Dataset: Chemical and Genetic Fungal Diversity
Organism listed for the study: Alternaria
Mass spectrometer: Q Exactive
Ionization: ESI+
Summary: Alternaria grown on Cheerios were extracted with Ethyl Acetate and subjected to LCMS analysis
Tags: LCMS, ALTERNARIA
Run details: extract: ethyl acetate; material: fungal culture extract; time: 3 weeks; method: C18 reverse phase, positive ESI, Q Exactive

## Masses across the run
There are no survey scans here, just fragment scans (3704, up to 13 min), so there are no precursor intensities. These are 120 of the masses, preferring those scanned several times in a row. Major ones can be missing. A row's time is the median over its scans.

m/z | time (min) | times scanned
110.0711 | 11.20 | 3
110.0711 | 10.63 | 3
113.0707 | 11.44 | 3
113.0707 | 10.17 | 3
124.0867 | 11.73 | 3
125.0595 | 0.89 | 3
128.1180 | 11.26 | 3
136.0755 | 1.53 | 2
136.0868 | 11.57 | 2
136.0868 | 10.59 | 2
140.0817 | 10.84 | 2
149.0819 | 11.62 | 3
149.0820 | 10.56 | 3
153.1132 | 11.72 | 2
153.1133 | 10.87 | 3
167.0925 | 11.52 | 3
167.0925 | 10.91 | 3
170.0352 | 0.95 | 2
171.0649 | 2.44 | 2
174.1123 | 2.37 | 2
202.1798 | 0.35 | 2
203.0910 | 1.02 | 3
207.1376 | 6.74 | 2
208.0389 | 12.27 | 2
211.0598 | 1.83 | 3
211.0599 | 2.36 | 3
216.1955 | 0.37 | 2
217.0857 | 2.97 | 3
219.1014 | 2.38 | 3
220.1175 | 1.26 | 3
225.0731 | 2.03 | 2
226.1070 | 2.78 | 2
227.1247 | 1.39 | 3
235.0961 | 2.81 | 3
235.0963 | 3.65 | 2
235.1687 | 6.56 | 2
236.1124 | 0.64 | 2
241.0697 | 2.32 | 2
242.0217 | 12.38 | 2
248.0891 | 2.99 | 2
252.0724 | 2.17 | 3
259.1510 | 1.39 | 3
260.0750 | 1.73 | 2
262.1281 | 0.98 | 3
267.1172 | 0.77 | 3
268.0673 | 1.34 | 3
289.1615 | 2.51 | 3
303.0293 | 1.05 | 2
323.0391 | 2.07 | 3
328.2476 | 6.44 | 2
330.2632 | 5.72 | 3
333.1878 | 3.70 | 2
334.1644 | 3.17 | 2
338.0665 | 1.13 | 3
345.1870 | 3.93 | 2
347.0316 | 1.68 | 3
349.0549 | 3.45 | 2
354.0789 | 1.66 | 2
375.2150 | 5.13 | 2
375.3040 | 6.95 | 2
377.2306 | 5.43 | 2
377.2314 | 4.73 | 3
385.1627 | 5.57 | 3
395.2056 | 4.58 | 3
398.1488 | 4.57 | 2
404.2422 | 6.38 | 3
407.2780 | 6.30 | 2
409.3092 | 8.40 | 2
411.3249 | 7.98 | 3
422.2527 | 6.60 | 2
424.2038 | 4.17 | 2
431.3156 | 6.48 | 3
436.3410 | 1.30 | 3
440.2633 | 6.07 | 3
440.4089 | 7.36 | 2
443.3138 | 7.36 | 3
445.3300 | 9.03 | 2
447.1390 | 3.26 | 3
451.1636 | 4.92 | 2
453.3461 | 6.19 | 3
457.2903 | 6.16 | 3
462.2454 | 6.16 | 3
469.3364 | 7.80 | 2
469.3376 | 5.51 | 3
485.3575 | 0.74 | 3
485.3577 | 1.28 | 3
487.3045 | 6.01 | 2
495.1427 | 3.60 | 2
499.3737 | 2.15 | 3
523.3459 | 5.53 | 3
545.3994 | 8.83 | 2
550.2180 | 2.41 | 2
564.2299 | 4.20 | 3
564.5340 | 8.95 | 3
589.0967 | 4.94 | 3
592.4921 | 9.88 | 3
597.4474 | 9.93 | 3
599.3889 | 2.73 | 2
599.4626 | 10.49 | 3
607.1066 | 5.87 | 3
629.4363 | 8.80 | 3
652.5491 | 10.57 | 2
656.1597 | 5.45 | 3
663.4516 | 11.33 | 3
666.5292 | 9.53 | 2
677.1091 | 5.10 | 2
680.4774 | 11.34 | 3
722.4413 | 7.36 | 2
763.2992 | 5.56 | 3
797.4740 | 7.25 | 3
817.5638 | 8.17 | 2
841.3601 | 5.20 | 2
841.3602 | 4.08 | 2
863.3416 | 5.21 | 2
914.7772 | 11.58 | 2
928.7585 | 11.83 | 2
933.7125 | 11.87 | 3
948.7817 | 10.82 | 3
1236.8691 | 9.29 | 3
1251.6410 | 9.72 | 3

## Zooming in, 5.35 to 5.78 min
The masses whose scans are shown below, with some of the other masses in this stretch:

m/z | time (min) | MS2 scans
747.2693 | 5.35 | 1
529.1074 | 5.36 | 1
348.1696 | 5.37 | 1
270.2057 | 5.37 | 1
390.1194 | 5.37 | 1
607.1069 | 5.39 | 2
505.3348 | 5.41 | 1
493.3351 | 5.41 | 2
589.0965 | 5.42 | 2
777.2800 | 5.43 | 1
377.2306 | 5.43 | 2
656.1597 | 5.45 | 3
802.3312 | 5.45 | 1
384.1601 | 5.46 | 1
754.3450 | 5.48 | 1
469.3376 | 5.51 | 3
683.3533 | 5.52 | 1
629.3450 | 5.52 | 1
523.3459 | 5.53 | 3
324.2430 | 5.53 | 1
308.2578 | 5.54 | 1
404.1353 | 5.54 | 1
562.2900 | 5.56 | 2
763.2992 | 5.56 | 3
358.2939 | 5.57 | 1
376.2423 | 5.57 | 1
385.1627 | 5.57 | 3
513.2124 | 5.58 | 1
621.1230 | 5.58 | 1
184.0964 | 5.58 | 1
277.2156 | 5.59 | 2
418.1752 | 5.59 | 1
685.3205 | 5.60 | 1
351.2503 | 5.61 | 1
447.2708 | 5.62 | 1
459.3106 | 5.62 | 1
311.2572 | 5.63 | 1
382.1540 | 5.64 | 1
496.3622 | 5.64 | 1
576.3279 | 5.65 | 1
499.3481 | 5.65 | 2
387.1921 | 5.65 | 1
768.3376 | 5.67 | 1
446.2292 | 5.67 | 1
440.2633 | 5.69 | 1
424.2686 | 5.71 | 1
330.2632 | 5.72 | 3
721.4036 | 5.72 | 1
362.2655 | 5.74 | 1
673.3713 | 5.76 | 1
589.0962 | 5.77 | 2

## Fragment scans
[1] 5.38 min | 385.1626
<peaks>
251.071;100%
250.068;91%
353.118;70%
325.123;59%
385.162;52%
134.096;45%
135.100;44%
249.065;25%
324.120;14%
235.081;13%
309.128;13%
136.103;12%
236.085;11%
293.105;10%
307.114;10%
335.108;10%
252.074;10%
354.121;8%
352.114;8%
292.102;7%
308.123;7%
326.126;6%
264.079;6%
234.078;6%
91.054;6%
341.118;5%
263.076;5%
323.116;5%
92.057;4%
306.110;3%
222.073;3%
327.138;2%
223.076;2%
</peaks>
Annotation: Tentative composition C20H26NaO6+. This scan alone may not settle the call.

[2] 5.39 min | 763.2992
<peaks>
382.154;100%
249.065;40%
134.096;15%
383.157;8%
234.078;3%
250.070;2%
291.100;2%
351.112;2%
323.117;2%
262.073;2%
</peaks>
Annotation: Ion formula C48H39N6O4+; adduct and structure open.
Annotated peaks: 134.096: C9H12N+; 249.065: C15H9N2O2+; 382.154: C24H20N3O2+

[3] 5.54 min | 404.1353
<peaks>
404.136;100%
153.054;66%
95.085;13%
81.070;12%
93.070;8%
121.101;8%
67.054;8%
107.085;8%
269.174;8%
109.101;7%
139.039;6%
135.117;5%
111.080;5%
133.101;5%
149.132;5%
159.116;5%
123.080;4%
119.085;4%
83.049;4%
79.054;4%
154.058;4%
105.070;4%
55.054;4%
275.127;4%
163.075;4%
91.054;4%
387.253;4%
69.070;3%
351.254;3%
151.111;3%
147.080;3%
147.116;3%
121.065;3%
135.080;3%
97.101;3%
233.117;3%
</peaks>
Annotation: [M+Na]+ of C24H19N3O2; best candidate, uncertain: Benzomalvin-A, CN1C(=O)c2ccccc2-n2c(nc3ccccc3c2=O)C1Cc1ccccc1. Another ion of the same compound would help confirm this.
Annotated peaks: 55.054: C4H7+; 67.054: C5H7+; 69.070: C5H9+; 79.054: C6H7+; 81.070: C6H9+; 83.049: C5H7O+; 91.054: C7H7+; 93.070: C7H9+; 95.085: C7H11+; 105.070: C8H9+; 107.085: C8H11+; 111.080: C7H11O+; 119.085: C9H11+; 121.065: C8H9O+; 123.080: C8H11O+; 133.101: C10H13+; 135.080: C9H11O+; 147.080: C10H11O+; 153.054: C9H8NNa+•; 163.075: C10H11O2+; 404.136: C24H19N3NaO2+ precursor

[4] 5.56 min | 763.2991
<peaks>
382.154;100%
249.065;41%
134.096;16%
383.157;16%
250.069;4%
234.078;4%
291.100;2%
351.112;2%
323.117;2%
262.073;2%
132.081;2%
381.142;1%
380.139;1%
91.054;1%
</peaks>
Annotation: Elutes with scan 3, and together they fit one molecule, C24H19N3O2, as [M+Na]+ there and [2M+H]+ here. The ion is then C48H39N6O4+.
Annotated peaks: 134.096: C9H12N+; 249.065: C15H9N2O2+; 382.154: C24H20N3O2+

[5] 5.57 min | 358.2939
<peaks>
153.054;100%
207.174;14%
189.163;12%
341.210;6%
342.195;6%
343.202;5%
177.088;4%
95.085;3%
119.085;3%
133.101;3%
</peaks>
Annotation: Tentative composition C20H40NO4+. This scan alone may not settle the call.
Annotated peaks: 153.054: C8H9O3+; 189.163: C14H21+

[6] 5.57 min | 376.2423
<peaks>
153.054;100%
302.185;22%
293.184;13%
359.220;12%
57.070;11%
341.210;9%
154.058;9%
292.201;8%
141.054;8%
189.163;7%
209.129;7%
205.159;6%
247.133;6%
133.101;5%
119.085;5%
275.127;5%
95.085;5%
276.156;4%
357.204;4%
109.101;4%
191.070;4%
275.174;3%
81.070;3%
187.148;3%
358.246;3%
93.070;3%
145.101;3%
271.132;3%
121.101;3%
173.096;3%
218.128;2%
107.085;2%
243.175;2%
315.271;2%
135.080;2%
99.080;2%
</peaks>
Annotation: Fragments with one fitting formula: 153.054 C8H9O3+, 141.054 C7H9O3+, 133.101 C10H13+, 119.085 C9H11+, 57.070 C4H9+.

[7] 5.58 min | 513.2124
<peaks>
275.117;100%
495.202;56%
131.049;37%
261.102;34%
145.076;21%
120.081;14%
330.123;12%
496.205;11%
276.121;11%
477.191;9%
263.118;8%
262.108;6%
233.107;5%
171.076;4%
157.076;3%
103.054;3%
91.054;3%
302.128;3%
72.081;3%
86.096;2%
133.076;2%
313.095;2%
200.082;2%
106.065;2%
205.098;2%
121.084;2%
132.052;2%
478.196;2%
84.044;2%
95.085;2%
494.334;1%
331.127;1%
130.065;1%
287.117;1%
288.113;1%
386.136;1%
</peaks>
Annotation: C29H29N4O5+; most likely C29H28N4O5 as [M+H]+. No structure assigned. Class: Carboxylic acids and derivatives.
Annotated peaks: 120.081: C8H10N+; 131.049: C9H7O+; 145.076: C9H9N2+; 233.107: C16H13N2+; 261.102: C17H13N2O+; 263.118: C17H15N2O+; 275.117: C18H15N2O+; 330.123: C20H16N3O2+ loss of C9H13NO3; 477.191: C29H25N4O3+ loss of 2 H2O; 495.202: C29H27N4O4+ loss of H2O

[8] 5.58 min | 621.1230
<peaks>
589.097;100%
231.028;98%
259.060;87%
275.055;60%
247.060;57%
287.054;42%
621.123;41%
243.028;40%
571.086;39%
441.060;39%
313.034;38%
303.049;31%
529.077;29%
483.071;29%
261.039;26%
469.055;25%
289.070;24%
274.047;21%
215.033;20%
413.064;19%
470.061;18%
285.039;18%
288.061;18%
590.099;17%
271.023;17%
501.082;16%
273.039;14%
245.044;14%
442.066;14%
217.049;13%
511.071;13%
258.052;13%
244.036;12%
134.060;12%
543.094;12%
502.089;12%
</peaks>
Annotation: C31H25O14+; most likely C31H24O14 as [M+H]+. No structure assigned. Class: Naphthopyrans.
Annotated peaks: 215.033: C12H7O4+; 217.049: C12H9O4+; 231.028: C12H7O5+; 243.028: C13H7O5+; 244.036: C13H8O5+•; 245.044: C13H9O5+; 247.060: C13H11O5+; 258.052: C14H10O5+•; 259.060: C14H11O5+; 261.039: C13H9O6+; 273.039: C14H9O6+; 274.047: C14H10O6+•; 275.055: C14H11O6+; 285.039: C15H9O6+; 287.054: C15H11O6+; 289.070: C15H13O6+; 303.049: C15H11O7+; 313.034: C16H9O7+; 413.064: C24H13O7+; 441.060: C25H13O8+ loss of C6H12O6; 470.061: C26H14O9+•; 483.071: C27H15O9+ loss of C4H10O5; 501.082: C27H17O10+ loss of C4H8O4; 502.089: C27H18O10+•; 529.077: C28H17O11+ loss of C3H8O3; 571.086: C30H19O12+; 589.097: C30H21O13+ loss of CH4O; 621.123: C31H25O14+ precursor

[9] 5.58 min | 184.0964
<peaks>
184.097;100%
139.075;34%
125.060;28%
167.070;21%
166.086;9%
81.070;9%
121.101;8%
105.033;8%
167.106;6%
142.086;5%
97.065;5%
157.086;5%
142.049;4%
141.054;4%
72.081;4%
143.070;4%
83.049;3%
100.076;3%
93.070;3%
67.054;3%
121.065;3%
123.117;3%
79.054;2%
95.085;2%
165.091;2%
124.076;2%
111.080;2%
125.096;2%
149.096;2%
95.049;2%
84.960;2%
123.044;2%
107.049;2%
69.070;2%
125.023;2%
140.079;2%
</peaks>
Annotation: Ion formula C9H14NO3+; adduct and structure open.
Annotated peaks: 67.054: C5H7+ loss of C4H7NO3; 69.070: C5H9+ loss of C4H5NO3; 72.081: C4H10N+ loss of C5H4O3; 79.054: C6H7+ loss of C3H7NO3; 81.070: C6H9+ loss of C3H5NO3; 83.049: C5H7O+ loss of C4H7NO2; 93.070: C7H9+ loss of C2H5NO3; 95.049: C6H7O+ loss of C3H7NO2; 95.085: C7H11+ loss of C2H3NO3; 97.065: C6H9O+ loss of C3H5NO2; 100.076: C5H10NO+ loss of C4H4O2; 105.033: C7H5O+; 107.049: C7H7O+ loss of C2H7NO2; 111.080: C7H11O+ loss of C2H3NO2; 121.065: C8H9O+ loss of CH5NO2; 123.044: C7H7O2+ loss of C2H7NO; 124.076: C7H10NO+ loss of C2H4O2; 125.023: C6H5O3+ loss of C3H9N; 125.060: C7H9O2+ loss of C2H5NO; 125.096: C8H13O+ loss of CHNO2; 139.075: C8H11O2+ loss of CH3NO; 141.054: C7H9O3+ loss of C2H5N; 142.049: C6H8NO3+ loss of C3H6; 142.086: C7H12NO2+ loss of C2H2O; 143.070: C7H11O3+ loss of C2H3N; 157.086: C8H13O3+ loss of HCN; 166.086: C9H12NO2+ loss of H2O; 167.070: C9H11O3+ loss of NH3; 184.097: C9H14NO3+ precursor

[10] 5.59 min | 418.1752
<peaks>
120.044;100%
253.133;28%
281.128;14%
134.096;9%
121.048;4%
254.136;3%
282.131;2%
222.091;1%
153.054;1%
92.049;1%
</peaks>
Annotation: C24H24N3O4+; most likely C24H23N3O4 as [M+H]+. No structure assigned.
Annotated peaks: 120.044: C7H6NO+; 134.096: C9H12N+; 253.133: C16H17N2O+ loss of C8H7NO3; 281.128: C17H17N2O2+ loss of C7H7NO2

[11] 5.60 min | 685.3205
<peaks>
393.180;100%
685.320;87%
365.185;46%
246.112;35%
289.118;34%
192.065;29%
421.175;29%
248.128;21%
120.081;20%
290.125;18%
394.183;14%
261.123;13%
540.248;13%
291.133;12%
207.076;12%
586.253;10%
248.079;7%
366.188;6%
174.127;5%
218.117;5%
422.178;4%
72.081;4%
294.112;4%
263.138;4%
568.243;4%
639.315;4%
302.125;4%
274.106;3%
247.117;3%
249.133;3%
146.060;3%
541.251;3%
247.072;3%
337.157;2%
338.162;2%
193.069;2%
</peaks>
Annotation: Fragments with one fitting formula: 174.127 C12H16N+, 120.081 C8H10N+.

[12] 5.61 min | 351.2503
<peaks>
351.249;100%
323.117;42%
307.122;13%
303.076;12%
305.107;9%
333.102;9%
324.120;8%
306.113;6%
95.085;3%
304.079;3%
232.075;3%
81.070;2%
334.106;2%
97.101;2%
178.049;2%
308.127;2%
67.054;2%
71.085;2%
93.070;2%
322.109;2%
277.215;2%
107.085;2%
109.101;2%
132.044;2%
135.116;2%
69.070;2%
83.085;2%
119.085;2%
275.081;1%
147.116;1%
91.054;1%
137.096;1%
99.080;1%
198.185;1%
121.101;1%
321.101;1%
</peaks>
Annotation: Fragments with one fitting formula: 97.101 C7H13+, 95.085 C7H11+, 81.070 C6H9+.

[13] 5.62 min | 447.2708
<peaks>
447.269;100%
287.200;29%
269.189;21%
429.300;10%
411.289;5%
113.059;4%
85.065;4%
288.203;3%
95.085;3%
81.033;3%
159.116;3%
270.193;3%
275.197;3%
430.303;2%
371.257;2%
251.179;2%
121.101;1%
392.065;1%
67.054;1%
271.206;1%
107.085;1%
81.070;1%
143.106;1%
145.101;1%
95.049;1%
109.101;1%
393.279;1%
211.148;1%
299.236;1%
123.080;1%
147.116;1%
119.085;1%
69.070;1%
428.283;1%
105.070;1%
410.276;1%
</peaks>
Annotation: Tentative composition C24H40NaO6+. Another ion of the same compound would help confirm this.
Annotated peaks: 67.054: C5H7+; 81.033: C5H5O+; 81.070: C6H9+; 85.065: C5H9O+; 95.049: C6H7O+; 95.085: C7H11+; 107.085: C8H11+; 109.101: C8H13+; 113.059: C6H9O2+; 121.101: C9H13+; 143.106: C8H15O2+; 145.101: C11H13+; 159.116: C12H15+; 271.206: C19H27O+; 275.197: C16H28NaO2+ loss of C8H12O4; 287.200: C19H27O2+; 371.257: C24H35O3+; 447.269: C24H40NaO6+ precursor

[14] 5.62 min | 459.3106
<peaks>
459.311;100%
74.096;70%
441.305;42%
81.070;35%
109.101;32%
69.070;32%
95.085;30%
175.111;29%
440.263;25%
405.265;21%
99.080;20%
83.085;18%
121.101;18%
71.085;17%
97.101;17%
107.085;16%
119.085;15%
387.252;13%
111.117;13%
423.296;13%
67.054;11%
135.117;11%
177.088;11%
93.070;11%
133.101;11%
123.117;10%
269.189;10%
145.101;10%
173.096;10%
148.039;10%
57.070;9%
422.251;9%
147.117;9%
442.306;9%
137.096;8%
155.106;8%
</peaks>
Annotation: Ion formula C28H43O5+; adduct and structure open. This scan alone may not settle the call.
Annotated peaks: 57.070: C4H9+; 67.054: C5H7+; 69.070: C5H9+; 71.085: C5H11+; 81.070: C6H9+; 83.085: C6H11+; 93.070: C7H9+; 95.085: C7H11+; 97.101: C7H13+; 99.080: C6H11O+; 107.085: C8H11+; 109.101: C8H13+; 111.117: C8H15+; 119.085: C9H11+; 121.101: C9H13+; 123.117: C9H15+; 133.101: C10H13+; 135.117: C10H15+; 137.096: C9H13O+; 145.101: C11H13+; 147.117: C11H15+; 155.106: C9H15O2+; 173.096: C12H13O+; 175.111: C12H15O+; 269.189: C19H25O+ loss of C9H18O4; 387.252: C24H35O4+ loss of C4H8O; 459.311: C28H43O5+ precursor

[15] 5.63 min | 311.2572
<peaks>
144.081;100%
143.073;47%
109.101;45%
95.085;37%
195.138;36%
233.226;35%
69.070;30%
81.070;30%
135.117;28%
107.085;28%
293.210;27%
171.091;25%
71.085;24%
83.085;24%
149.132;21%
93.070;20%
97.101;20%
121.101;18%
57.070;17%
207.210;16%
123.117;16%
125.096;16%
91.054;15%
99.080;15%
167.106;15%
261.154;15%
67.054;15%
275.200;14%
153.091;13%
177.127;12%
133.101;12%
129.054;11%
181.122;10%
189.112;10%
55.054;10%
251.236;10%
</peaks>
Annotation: Ion formula C19H35O3+; adduct and structure open.
Annotated peaks: 55.054: C4H7+; 57.070: C4H9+; 67.054: C5H7+; 69.070: C5H9+; 71.085: C5H11+; 81.070: C6H9+; 83.085: C6H11+; 91.054: C7H7+; 93.070: C7H9+; 95.085: C7H11+; 97.101: C7H13+; 99.080: C6H11O+; 107.085: C8H11+; 109.101: C8H13+; 121.101: C9H13+ loss of C10H22O3; 123.117: C9H15+ loss of C10H20O3; 125.096: C8H13O+ loss of C11H22O2; 129.054: C6H9O3+ loss of C13H26; 133.101: C10H13+; 135.117: C10H15+ loss of C9H20O3; 149.132: C11H17+ loss of C8H18O3; 153.091: C9H13O2+ loss of C10H22O; 167.106: C10H15O2+ loss of C9H20O; 181.122: C11H17O2+ loss of C8H18O; 195.138: C12H19O2+ loss of C7H16O; 207.210: C15H27+ loss of C4H8O3; 233.226: C17H29+ loss of C2H6O3; 251.236: C17H31O+ loss of C2H4O2

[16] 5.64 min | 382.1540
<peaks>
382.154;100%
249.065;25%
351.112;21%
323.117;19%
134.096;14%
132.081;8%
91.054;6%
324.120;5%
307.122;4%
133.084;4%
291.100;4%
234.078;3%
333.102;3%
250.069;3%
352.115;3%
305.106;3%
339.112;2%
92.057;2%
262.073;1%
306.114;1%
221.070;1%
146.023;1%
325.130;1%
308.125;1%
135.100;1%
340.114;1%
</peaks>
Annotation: Formula C24H19N3O2, ion [M+H]+. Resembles Benzomalvin-A (CN1C(=O)c2ccccc2-n2c(nc3ccccc3c2=O)C1Cc1ccccc1) but not peak for peak; possibly an isomer.
Annotated peaks: 134.096: C9H12N+; 221.070: C14H9N2O+ loss of C10H11NO; 234.078: C15H10N2O+•; 249.065: C15H9N2O2+ loss of C9H11N; 291.100: C17H13N3O2+•; 305.106: C22H13N2+ loss of C2H7NO2; 307.122: C22H15N2+ loss of C2H5NO2; 323.117: C22H15N2O+ loss of C2H5NO; 333.102: C23H13N2O+; 351.112: C23H15N2O2+ loss of CH5N; 382.154: C24H20N3O2+ precursor

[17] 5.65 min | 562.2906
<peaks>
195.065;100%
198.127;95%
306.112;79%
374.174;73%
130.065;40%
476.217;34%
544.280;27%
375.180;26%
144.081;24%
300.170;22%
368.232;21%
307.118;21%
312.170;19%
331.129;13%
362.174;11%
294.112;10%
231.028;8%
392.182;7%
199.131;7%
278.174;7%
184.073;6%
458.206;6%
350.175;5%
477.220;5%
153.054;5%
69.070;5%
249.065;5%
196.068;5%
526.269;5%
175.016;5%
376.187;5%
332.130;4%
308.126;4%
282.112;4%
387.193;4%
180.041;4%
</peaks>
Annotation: C32H40N3O6+; most likely C32H39N3O6 as [M+H]+. No structure assigned.
Annotated peaks: 69.070: C5H9+; 130.065: C9H8N+; 144.081: C10H10N+; 153.054: C8H9O3+; 195.065: C10H11O4+; 198.127: C14H16N+; 231.028: C12H7O5+; 249.065: C15H9N2O2+; 278.174: C16H24NO3+; 282.112: C17H16NO3+; 294.112: C18H16NO3+; 300.170: C17H22N3O2+; 306.112: C19H16NO3+; 312.170: C18H22N3O2+; 350.175: C22H24NO3+; 362.174: C23H24NO3+; 368.232: C22H30N3O2+ loss of C10H10O4; 374.174: C24H24NO3+ loss of C8H16N2O3; 375.180: C21H27O6+ loss of C11H13N3; 458.206: C27H28N3O4+ loss of C5H12O2; 476.217: C27H30N3O5+ loss of C5H10O; 526.269: C32H36N3O4+ loss of 2 H2O; 544.280: C32H38N3O5+ loss of H2O

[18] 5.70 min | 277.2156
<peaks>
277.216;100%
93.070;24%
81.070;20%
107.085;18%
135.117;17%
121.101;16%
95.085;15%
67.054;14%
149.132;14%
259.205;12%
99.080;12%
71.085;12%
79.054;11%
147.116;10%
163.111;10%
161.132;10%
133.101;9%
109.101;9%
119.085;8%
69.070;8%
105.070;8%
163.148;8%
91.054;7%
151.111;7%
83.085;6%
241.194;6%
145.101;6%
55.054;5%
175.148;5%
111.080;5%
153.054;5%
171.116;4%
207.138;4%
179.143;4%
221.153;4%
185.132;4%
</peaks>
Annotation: Ion formula C18H29O2+; adduct and structure open.
Annotated peaks: 55.054: C4H7+; 67.054: C5H7+; 69.070: C5H9+; 71.085: C5H11+; 79.054: C6H7+ loss of C12H22O2; 81.070: C6H9+ loss of C12H20O2; 83.085: C6H11+ loss of C12H18O2; 91.054: C7H7+ loss of C11H22O2; 93.070: C7H9+ loss of C11H20O2; 95.085: C7H11+ loss of C11H18O2; 99.080: C6H11O+ loss of C12H18O; 105.070: C8H9+ loss of C10H20O2; 107.085: C8H11+ loss of C10H18O2; 109.101: C8H13+ loss of C10H16O2; 111.080: C7H11O+ loss of C11H18O; 119.085: C9H11+ loss of C9H18O2; 121.101: C9H13+ loss of C9H16O2; 133.101: C10H13+ loss of C8H16O2; 135.117: C10H15+ loss of C8H14O2; 145.101: C11H13+ loss of C7H16O2; 147.116: C11H15+ loss of C7H14O2; 149.132: C11H17+ loss of C7H12O2; 151.111: C10H15O+ loss of C8H14O; 161.132: C12H17+ loss of C6H12O2; 163.111: C11H15O+ loss of C7H14O; 163.148: C12H19+ loss of C6H10O2; 175.148: C13H19+ loss of C5H10O2; 179.143: C12H19O+ loss of C6H10O; 207.138: C13H19O2+ loss of C5H10; 221.153: C14H21O2+ loss of C4H8; 241.194: C18H25+ loss of 2 H2O; 259.205: C18H27O+ loss of H2O; 277.216: C18H29O2+ precursor

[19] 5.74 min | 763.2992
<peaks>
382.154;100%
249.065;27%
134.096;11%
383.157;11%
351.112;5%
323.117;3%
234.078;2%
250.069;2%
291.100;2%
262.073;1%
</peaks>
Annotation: This mass peaks at the same time as that of scan 3, and the two masses fit one molecule, C24H19N3O2, as [M+Na]+ there and [2M+H]+ here. So this ion is probably C48H39N6O4+.
Annotated peaks: 134.096: C9H12N+; 249.065: C15H9N2O2+; 351.112: C23H15N2O2+; 382.154: C24H20N3O2+

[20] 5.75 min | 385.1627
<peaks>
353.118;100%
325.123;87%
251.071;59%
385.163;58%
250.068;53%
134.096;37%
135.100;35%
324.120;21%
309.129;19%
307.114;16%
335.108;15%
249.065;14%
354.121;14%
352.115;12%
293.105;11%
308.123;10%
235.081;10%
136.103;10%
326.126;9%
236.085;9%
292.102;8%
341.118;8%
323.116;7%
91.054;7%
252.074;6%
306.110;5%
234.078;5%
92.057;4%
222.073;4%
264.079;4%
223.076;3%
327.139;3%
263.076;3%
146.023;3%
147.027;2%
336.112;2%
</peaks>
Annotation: Fragments with one fitting formula: 134.096 C9H12N+, 91.054 C7H7+.

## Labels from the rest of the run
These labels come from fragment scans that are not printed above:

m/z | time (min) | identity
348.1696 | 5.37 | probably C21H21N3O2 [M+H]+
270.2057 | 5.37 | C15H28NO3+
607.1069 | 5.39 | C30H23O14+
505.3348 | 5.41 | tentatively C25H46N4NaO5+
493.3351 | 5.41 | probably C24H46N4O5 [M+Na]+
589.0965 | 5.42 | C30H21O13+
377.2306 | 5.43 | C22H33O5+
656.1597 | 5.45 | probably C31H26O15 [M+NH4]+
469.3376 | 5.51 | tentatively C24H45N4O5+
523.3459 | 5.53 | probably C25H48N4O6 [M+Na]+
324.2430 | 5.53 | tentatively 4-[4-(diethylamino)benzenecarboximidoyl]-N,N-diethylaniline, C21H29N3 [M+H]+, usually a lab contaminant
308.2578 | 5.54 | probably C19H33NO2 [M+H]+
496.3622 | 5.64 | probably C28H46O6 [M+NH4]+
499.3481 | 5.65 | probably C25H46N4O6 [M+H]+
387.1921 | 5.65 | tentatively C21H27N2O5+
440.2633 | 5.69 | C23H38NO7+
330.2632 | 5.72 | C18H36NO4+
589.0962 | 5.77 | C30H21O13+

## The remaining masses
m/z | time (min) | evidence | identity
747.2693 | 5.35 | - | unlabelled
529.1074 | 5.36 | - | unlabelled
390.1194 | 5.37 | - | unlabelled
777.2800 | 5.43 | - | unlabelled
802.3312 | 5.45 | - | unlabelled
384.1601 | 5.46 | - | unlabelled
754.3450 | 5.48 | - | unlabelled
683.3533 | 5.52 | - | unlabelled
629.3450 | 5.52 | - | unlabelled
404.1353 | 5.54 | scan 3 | tentatively Benzomalvin-A, C24H19N3O2 [M+Na]+
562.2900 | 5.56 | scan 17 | probably C32H39N3O6 [M+H]+
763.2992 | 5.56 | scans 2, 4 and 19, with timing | probably [2M+H]+ of the molecule that gives 404.1353 (tentatively Benzomalvin-A)
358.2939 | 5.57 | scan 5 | tentatively C20H40NO4+
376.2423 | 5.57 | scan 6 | unlabelled
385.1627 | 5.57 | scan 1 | tentatively C20H26NaO6+
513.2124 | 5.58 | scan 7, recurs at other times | probably C29H28N4O5 [M+H]+ (perhaps background, or a peak's tail)
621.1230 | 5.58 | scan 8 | probably C31H24O14 [M+H]+
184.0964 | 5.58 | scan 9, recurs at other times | C9H14NO3+ (perhaps background, or a peak's tail)
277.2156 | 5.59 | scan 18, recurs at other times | C18H29O2+ (perhaps background, or a peak's tail)
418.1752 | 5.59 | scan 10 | probably C24H23N3O4 [M+H]+
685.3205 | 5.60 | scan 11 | unlabelled
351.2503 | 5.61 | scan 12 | unlabelled
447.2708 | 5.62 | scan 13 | tentatively C24H40NaO6+
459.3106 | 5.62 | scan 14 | probably C28H43O5+
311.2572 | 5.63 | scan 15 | C19H35O3+
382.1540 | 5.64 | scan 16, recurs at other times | tentatively Benzomalvin-A or an isomer, C24H19N3O2 [M+H]+ (perhaps background, or a peak's tail)
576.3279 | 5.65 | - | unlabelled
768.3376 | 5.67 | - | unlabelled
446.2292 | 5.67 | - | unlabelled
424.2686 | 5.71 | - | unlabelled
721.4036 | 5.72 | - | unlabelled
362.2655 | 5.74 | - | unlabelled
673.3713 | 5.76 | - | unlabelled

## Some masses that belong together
- At 5.54 min, 2 masses probably come from one molecule, tentatively Benzomalvin-A (C24H19N3O2): 404.1353 [M+Na]+ and 763.2992 [2M+H]+.